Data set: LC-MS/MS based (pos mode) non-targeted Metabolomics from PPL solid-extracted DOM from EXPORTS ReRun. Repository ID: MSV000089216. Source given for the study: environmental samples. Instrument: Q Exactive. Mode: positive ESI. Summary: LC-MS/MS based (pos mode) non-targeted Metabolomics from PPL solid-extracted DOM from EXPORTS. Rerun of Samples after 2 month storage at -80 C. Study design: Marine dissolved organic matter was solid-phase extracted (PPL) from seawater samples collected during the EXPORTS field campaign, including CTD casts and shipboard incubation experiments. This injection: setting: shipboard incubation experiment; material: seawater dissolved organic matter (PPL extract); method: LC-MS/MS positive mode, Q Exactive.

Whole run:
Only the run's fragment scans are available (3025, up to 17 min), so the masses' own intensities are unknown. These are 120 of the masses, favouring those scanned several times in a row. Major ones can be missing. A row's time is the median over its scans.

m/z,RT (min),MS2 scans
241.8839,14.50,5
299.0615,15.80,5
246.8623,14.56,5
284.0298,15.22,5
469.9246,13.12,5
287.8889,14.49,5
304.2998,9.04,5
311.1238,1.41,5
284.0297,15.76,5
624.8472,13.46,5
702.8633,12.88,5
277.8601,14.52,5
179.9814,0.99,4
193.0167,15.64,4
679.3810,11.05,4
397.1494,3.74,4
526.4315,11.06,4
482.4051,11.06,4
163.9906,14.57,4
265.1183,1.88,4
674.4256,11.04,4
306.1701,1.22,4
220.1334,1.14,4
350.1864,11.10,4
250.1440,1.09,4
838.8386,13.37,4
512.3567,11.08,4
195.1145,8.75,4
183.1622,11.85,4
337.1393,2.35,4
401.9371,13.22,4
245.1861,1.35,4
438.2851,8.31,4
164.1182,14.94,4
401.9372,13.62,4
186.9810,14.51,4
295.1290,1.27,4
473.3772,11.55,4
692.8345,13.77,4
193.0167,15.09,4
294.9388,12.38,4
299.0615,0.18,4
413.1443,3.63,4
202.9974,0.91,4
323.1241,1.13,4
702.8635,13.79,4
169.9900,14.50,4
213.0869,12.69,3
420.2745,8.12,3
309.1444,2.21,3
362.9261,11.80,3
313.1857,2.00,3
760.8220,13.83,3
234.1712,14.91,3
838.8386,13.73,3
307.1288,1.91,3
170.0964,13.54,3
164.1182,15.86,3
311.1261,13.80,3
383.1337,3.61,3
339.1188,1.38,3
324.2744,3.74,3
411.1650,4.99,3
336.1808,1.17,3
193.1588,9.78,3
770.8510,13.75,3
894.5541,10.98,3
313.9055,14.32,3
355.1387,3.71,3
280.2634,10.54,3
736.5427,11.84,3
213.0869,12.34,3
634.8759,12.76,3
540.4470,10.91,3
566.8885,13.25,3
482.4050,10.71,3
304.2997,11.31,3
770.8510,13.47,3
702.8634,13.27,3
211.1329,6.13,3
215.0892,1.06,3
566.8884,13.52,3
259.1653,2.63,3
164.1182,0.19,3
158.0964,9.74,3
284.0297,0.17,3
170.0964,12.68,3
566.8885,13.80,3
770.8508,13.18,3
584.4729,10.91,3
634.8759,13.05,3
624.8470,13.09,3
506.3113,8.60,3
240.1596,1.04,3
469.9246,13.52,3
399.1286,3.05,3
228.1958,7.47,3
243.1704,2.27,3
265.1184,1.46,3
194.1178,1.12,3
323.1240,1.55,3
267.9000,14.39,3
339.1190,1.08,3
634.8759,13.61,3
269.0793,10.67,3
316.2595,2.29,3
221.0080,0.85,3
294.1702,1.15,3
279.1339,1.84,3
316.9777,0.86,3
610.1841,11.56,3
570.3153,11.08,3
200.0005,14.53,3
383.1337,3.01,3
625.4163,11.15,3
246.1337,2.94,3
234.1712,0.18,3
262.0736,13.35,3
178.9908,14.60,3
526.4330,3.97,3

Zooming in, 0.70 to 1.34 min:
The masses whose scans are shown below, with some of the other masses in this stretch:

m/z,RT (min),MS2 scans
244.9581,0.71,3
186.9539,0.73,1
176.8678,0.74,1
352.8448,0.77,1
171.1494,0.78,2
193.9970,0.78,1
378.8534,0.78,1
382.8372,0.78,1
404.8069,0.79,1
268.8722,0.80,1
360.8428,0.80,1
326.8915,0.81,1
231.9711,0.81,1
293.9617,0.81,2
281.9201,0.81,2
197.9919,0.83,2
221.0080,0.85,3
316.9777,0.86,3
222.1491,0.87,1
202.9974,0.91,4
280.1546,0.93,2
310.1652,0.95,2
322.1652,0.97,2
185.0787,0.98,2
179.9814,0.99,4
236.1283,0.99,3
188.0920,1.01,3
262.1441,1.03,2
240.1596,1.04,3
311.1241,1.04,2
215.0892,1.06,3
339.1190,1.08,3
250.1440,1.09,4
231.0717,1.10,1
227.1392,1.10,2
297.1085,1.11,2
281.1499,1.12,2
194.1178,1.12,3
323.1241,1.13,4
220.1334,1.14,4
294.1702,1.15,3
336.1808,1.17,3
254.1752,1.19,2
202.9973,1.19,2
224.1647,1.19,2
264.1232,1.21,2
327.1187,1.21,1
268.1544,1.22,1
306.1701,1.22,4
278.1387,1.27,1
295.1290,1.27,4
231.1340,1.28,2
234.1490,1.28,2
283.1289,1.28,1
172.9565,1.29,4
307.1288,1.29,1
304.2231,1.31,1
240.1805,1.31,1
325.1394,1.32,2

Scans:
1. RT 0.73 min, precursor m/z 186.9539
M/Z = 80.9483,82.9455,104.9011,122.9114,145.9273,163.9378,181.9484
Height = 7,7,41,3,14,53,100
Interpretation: Reads as inorganic or metal-containing ion.

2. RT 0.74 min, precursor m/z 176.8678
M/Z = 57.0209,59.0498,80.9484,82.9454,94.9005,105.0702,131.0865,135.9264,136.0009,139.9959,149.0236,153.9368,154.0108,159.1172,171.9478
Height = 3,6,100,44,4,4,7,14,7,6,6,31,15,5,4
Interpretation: Reads as inorganic or metal-containing ion.

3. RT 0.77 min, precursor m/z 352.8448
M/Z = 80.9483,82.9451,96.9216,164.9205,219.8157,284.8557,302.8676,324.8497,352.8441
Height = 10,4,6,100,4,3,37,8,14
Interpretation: Reads as inorganic or metal-containing ion.

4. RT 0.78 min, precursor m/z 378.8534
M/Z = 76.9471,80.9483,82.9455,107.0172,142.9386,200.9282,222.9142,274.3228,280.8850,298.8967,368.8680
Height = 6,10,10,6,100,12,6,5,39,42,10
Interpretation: Reads as inorganic or metal-containing ion.

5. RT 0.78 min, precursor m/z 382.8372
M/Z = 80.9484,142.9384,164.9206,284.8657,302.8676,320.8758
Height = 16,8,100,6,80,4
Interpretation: Reads as inorganic or metal-containing ion.

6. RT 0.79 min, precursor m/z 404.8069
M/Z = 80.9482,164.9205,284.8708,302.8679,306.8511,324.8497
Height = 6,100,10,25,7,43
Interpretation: Reads as inorganic or metal-containing ion.

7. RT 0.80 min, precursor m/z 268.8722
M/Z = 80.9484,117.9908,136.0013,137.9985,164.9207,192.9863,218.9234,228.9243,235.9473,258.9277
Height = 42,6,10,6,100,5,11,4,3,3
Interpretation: Reads as inorganic or metal-containing ion.

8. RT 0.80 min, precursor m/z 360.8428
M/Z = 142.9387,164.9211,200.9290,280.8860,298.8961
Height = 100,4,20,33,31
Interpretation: Reads as inorganic or metal-containing ion.

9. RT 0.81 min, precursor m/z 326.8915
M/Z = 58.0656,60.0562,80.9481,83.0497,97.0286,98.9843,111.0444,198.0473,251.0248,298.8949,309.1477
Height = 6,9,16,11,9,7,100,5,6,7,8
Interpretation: Reads as inorganic or metal-containing ion. This scan alone may not settle the call.

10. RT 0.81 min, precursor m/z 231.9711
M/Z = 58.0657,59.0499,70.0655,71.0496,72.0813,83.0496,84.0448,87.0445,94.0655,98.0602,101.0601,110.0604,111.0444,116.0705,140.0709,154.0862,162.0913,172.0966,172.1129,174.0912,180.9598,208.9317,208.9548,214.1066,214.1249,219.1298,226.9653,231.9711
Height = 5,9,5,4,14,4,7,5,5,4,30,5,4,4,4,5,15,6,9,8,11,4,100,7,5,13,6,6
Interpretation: Reads as inorganic or metal-containing ion. This scan alone may not settle the call.

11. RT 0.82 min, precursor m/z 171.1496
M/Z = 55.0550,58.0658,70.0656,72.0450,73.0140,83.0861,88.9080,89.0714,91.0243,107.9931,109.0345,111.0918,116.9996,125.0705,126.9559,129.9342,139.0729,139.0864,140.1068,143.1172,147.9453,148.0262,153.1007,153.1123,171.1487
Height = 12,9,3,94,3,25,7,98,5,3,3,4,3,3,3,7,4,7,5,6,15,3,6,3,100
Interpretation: Likely formula C9H18N2O ([M+H]+, ion C9H19N2O+).
Annotated peaks: 171.1487 precursor; 140.1068 C8H14NO+ loss of CH5N; 111.0918 C6H11N2+ loss of C3H8O; 89.0714 C3H9N2O+ loss of C6H10; 83.0861 C6H11+ loss of C3H8N2O; 72.0450 C3H6NO+ loss of C6H13N; 58.0658 C3H8N+ loss of C6H11NO; 55.0550 C4H7+ loss of C5H12N2O
Chance of each structure for C9H18N2O [M+H]+: 3-Cyclohexyl-1,1-dimethylurea, CN(C)C(=O)NC1CCCCC1 0.13; other 0.87

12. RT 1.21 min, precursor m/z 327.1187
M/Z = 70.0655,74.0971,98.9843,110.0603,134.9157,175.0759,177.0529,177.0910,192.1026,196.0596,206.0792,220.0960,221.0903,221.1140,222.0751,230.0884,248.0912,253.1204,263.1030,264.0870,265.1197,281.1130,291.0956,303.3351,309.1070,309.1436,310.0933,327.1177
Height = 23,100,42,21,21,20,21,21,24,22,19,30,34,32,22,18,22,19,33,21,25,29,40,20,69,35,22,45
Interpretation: Likely formula C14H18N2O7 ([M+H]+, ion C14H19N2O7+).
Annotated peaks: 327.1177 precursor; 310.0933 C14H16NO7+ loss of NH3; 281.1130 C13H17N2O5+ loss of CH2O2; 265.1197 C13H17N2O4+ loss of CH2O3; 264.0870 C13H14NO5+ loss of CH5NO2; 263.1030 C13H15N2O4+ loss of CH2O2 + H2O; 192.1026 C11H14NO2+ loss of C3H5NO5; 177.0910 C11H13O2+ loss of C3H6N2O5; 175.0759 C11H11O2+ loss of C3H8N2O5; 110.0603 C6H8NO+; 74.0971 C4H12N+; 70.0655 C4H8N+
Chance of each structure for C14H18N2O7 [M+H]+: Humilixanthin, O=C(O)C1=CC(=CC=NC(CCCO)C(=O)O)CC(C(=O)O)N1 0.20; other 0.80

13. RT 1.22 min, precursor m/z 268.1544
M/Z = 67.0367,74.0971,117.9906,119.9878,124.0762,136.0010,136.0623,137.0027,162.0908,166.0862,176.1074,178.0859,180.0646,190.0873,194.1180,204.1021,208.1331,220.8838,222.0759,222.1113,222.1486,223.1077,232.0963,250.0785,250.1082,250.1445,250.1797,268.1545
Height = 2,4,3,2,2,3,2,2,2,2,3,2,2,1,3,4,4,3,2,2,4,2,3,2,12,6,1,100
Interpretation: Best ion formula, uncertain: C14H22NO4+.

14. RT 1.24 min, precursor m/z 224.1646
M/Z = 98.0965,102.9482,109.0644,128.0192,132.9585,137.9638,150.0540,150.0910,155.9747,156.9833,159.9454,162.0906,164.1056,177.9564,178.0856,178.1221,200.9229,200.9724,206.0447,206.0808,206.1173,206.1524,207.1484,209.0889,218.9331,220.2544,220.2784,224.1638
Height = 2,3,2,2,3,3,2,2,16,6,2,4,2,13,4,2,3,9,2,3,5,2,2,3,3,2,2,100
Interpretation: Best ion formula, uncertain: C13H22NO2+. This scan alone may not settle the call.

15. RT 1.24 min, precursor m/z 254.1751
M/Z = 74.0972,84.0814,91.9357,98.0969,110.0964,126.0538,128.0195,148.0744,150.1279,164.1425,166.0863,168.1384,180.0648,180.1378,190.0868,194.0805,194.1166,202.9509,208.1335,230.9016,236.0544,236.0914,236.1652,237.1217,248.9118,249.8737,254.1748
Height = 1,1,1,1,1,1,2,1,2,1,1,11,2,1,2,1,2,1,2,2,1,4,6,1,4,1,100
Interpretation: Best ion formula, uncertain: C14H24NO3+. This scan alone may not settle the call.
Annotated peaks: 254.1748 precursor; 236.1652 C14H22NO2+ loss of H2O; 208.1335 C12H18NO2+ loss of C2H6O; 180.1378 C11H18NO+ loss of C3H6O2; 168.1384 C10H18NO+ loss of C4H6O2; 166.0863 C9H12NO2+ loss of C5H12O; 150.1279 C10H16N+ loss of C4H8O3; 110.0964 C7H12N+ loss of C7H12O3; 98.0969 C6H12N+ loss of C8H12O3; 84.0814 C5H10N+ loss of C9H14O3; 74.0972 C4H12N+ loss of C10H12O3

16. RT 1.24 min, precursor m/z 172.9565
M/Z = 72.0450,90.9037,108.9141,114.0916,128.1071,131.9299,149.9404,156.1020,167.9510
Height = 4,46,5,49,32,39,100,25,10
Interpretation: Reads as inorganic or metal-containing ion.

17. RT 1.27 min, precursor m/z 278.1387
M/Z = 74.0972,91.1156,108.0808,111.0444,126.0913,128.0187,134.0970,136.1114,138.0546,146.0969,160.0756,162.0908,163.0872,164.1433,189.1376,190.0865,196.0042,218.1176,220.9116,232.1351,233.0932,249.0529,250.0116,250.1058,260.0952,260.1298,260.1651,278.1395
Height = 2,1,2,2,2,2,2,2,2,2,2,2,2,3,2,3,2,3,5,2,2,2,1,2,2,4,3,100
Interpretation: Composition C15H20NO4+; not identified further.
Annotated peaks: 278.1395 precursor; 260.1298 C15H18NO3+ loss of H2O; 218.1176 C13H16NO2+ loss of C2H4O2; 190.0865 C11H12NO2+ loss of C4H8O2; 164.1433 C11H18N+ loss of C4H2O4; 162.0908 C10H12NO+ loss of C5H8O3; 160.0756 C10H10NO+ loss of C5H10O3; 146.0969 C10H12N+ loss of C5H8O4; 138.0546 C7H8NO2+ loss of C8H12O2; 136.1114 C9H14N+ loss of C6H6O4; 134.0970 C9H12N+ loss of C6H8O4; 126.0913 C7H12NO+ loss of C8H8O3; 111.0444 C6H7O2+ loss of C9H13NO2; 108.0808 C7H10N+ loss of C8H10O4; 74.0972 C4H12N+

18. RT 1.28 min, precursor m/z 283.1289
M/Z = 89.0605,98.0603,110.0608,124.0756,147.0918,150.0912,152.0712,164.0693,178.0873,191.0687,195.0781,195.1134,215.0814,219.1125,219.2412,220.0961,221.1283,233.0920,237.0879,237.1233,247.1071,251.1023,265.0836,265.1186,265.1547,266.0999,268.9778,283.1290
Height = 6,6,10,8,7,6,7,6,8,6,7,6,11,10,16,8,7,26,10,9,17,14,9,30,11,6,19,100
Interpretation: Likely formula C13H18N2O5 ([M+H]+, ion C13H19N2O5+).
Annotated peaks: 283.1290 precursor; 265.1186 C13H17N2O4+ loss of H2O; 251.1023 C12H15N2O4+ loss of CH4O; 237.1233 C12H17N2O3+ loss of CH2O2; 237.0879 C11H13N2O4+ loss of C2H6O; 233.0920 C12H13N2O3+; 221.1283 C12H17N2O2+ loss of CH2O3; 219.1125 C12H15N2O2+ loss of CH2O2 + H2O; 215.0814 C12H11N2O2+; 195.1134 C10H15N2O2+ loss of C3H4O3; 178.0873 C10H12NO2+ loss of C3H7NO3; 152.0712 C8H10NO2+ loss of C5H9NO3; 150.0912 C9H12NO+ loss of C4H7NO4; 147.0918 C9H11N2+ loss of C4H8O5; 124.0756 C7H10NO+ loss of C6H9NO4; 110.0608 C6H8NO+ loss of C7H11NO4; 98.0603 C5H8NO+ loss of C8H11NO4; 89.0605 C4H9O2+ loss of C9H10N2O3

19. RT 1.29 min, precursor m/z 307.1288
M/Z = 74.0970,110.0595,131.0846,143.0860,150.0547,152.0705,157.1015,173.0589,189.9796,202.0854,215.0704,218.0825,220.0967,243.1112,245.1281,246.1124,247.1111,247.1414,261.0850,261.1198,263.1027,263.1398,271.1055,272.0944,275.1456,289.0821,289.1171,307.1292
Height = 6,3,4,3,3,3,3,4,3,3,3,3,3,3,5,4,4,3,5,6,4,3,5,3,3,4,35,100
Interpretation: Best ion formula, uncertain: C15H19N2O5+.

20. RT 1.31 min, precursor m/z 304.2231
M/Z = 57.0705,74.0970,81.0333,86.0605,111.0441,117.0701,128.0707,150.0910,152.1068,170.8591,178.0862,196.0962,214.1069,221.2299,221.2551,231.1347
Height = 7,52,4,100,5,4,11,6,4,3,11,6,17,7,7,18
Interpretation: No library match. Tentative formulas, best first: C14H30N3O4+, score 0.58. The first would be C14H29N3O4 as [M+H]+. If C14H30N3O4+: peaks explained: 231.1347 C10H19N2O4+, 152.1068 C9H14NO+, 150.0910 C9H12NO+, 128.0707 C6H10NO2+, 111.0441 C6H7O2+, 86.0605 C4H8NO+, 74.0970 C4H12N+, 57.0705 C4H9+.

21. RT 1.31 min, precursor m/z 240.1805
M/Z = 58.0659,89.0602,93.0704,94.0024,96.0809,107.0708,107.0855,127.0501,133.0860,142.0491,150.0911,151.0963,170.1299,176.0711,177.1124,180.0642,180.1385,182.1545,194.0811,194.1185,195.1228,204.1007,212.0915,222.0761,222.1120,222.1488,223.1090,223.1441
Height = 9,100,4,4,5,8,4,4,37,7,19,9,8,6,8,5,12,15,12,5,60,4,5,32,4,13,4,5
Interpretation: Best ion formula, uncertain: C10H26NO5+.
Annotated peaks: 195.1228 C8H19O5+ loss of C2H7N; 177.1124 C8H17O4+; 151.0963 C6H15O4+ loss of C4H11NO; 107.0855 C8H11+; 107.0708 C4H11O3+ loss of C6H15NO2; 89.0602 C4H9O2+
Chance of each structure for C10H22O5 [M+NH4]+: 3,6,9,12-Tetraoxatetradecan-1-ol, CCOCCOCCOCCOCCO 0.23; other 0.77

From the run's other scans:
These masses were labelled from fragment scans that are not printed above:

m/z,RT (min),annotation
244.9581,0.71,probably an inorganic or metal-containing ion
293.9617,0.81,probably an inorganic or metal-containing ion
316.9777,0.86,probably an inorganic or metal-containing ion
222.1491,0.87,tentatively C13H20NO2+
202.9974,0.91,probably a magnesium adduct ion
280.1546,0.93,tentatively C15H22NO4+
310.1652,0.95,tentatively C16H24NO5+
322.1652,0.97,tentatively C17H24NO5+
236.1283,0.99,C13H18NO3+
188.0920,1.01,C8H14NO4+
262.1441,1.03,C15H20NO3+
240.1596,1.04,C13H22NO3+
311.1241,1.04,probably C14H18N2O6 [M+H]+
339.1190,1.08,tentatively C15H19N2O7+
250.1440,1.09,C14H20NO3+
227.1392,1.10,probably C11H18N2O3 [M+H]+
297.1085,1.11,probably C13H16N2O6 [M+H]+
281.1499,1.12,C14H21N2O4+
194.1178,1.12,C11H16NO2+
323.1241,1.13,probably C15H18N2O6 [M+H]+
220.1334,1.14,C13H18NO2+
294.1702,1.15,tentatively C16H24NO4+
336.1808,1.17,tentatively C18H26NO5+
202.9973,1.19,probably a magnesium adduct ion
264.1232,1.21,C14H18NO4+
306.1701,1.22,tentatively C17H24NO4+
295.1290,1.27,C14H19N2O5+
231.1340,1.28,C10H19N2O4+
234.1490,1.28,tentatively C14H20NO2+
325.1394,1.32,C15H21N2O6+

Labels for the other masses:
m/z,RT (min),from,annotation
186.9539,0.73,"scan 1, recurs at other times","probably an inorganic or metal-containing ion (perhaps background, or a peak's tail)"
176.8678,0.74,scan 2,probably an inorganic or metal-containing ion
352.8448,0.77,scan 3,probably an inorganic or metal-containing ion
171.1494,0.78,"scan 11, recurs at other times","probably C9H18N2O [M+H]+ (perhaps background, or a peak's tail)"
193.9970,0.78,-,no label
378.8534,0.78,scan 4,probably an inorganic or metal-containing ion
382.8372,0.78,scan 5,probably an inorganic or metal-containing ion
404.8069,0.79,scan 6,probably an inorganic or metal-containing ion
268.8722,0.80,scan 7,probably an inorganic or metal-containing ion
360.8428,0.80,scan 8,probably an inorganic or metal-containing ion
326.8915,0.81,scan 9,probably an inorganic or metal-containing ion
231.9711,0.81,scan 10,probably an inorganic or metal-containing ion
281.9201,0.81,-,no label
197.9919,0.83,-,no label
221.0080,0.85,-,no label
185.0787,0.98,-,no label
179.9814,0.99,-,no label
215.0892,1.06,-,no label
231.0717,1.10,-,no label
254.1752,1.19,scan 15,tentatively C14H24NO3+
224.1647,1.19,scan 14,tentatively C13H22NO2+
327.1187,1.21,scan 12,probably C14H18N2O7 [M+H]+
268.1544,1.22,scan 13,tentatively C14H22NO4+
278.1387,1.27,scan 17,C15H20NO4+
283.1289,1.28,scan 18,probably C13H18N2O5 [M+H]+
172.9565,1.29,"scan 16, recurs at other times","probably an inorganic or metal-containing ion (perhaps background, or a peak's tail)"
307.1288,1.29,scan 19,tentatively C15H19N2O5+
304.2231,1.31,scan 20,no label
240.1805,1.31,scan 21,"tentatively C10H26NO5+, in a PEG-type series, so probably a contaminant"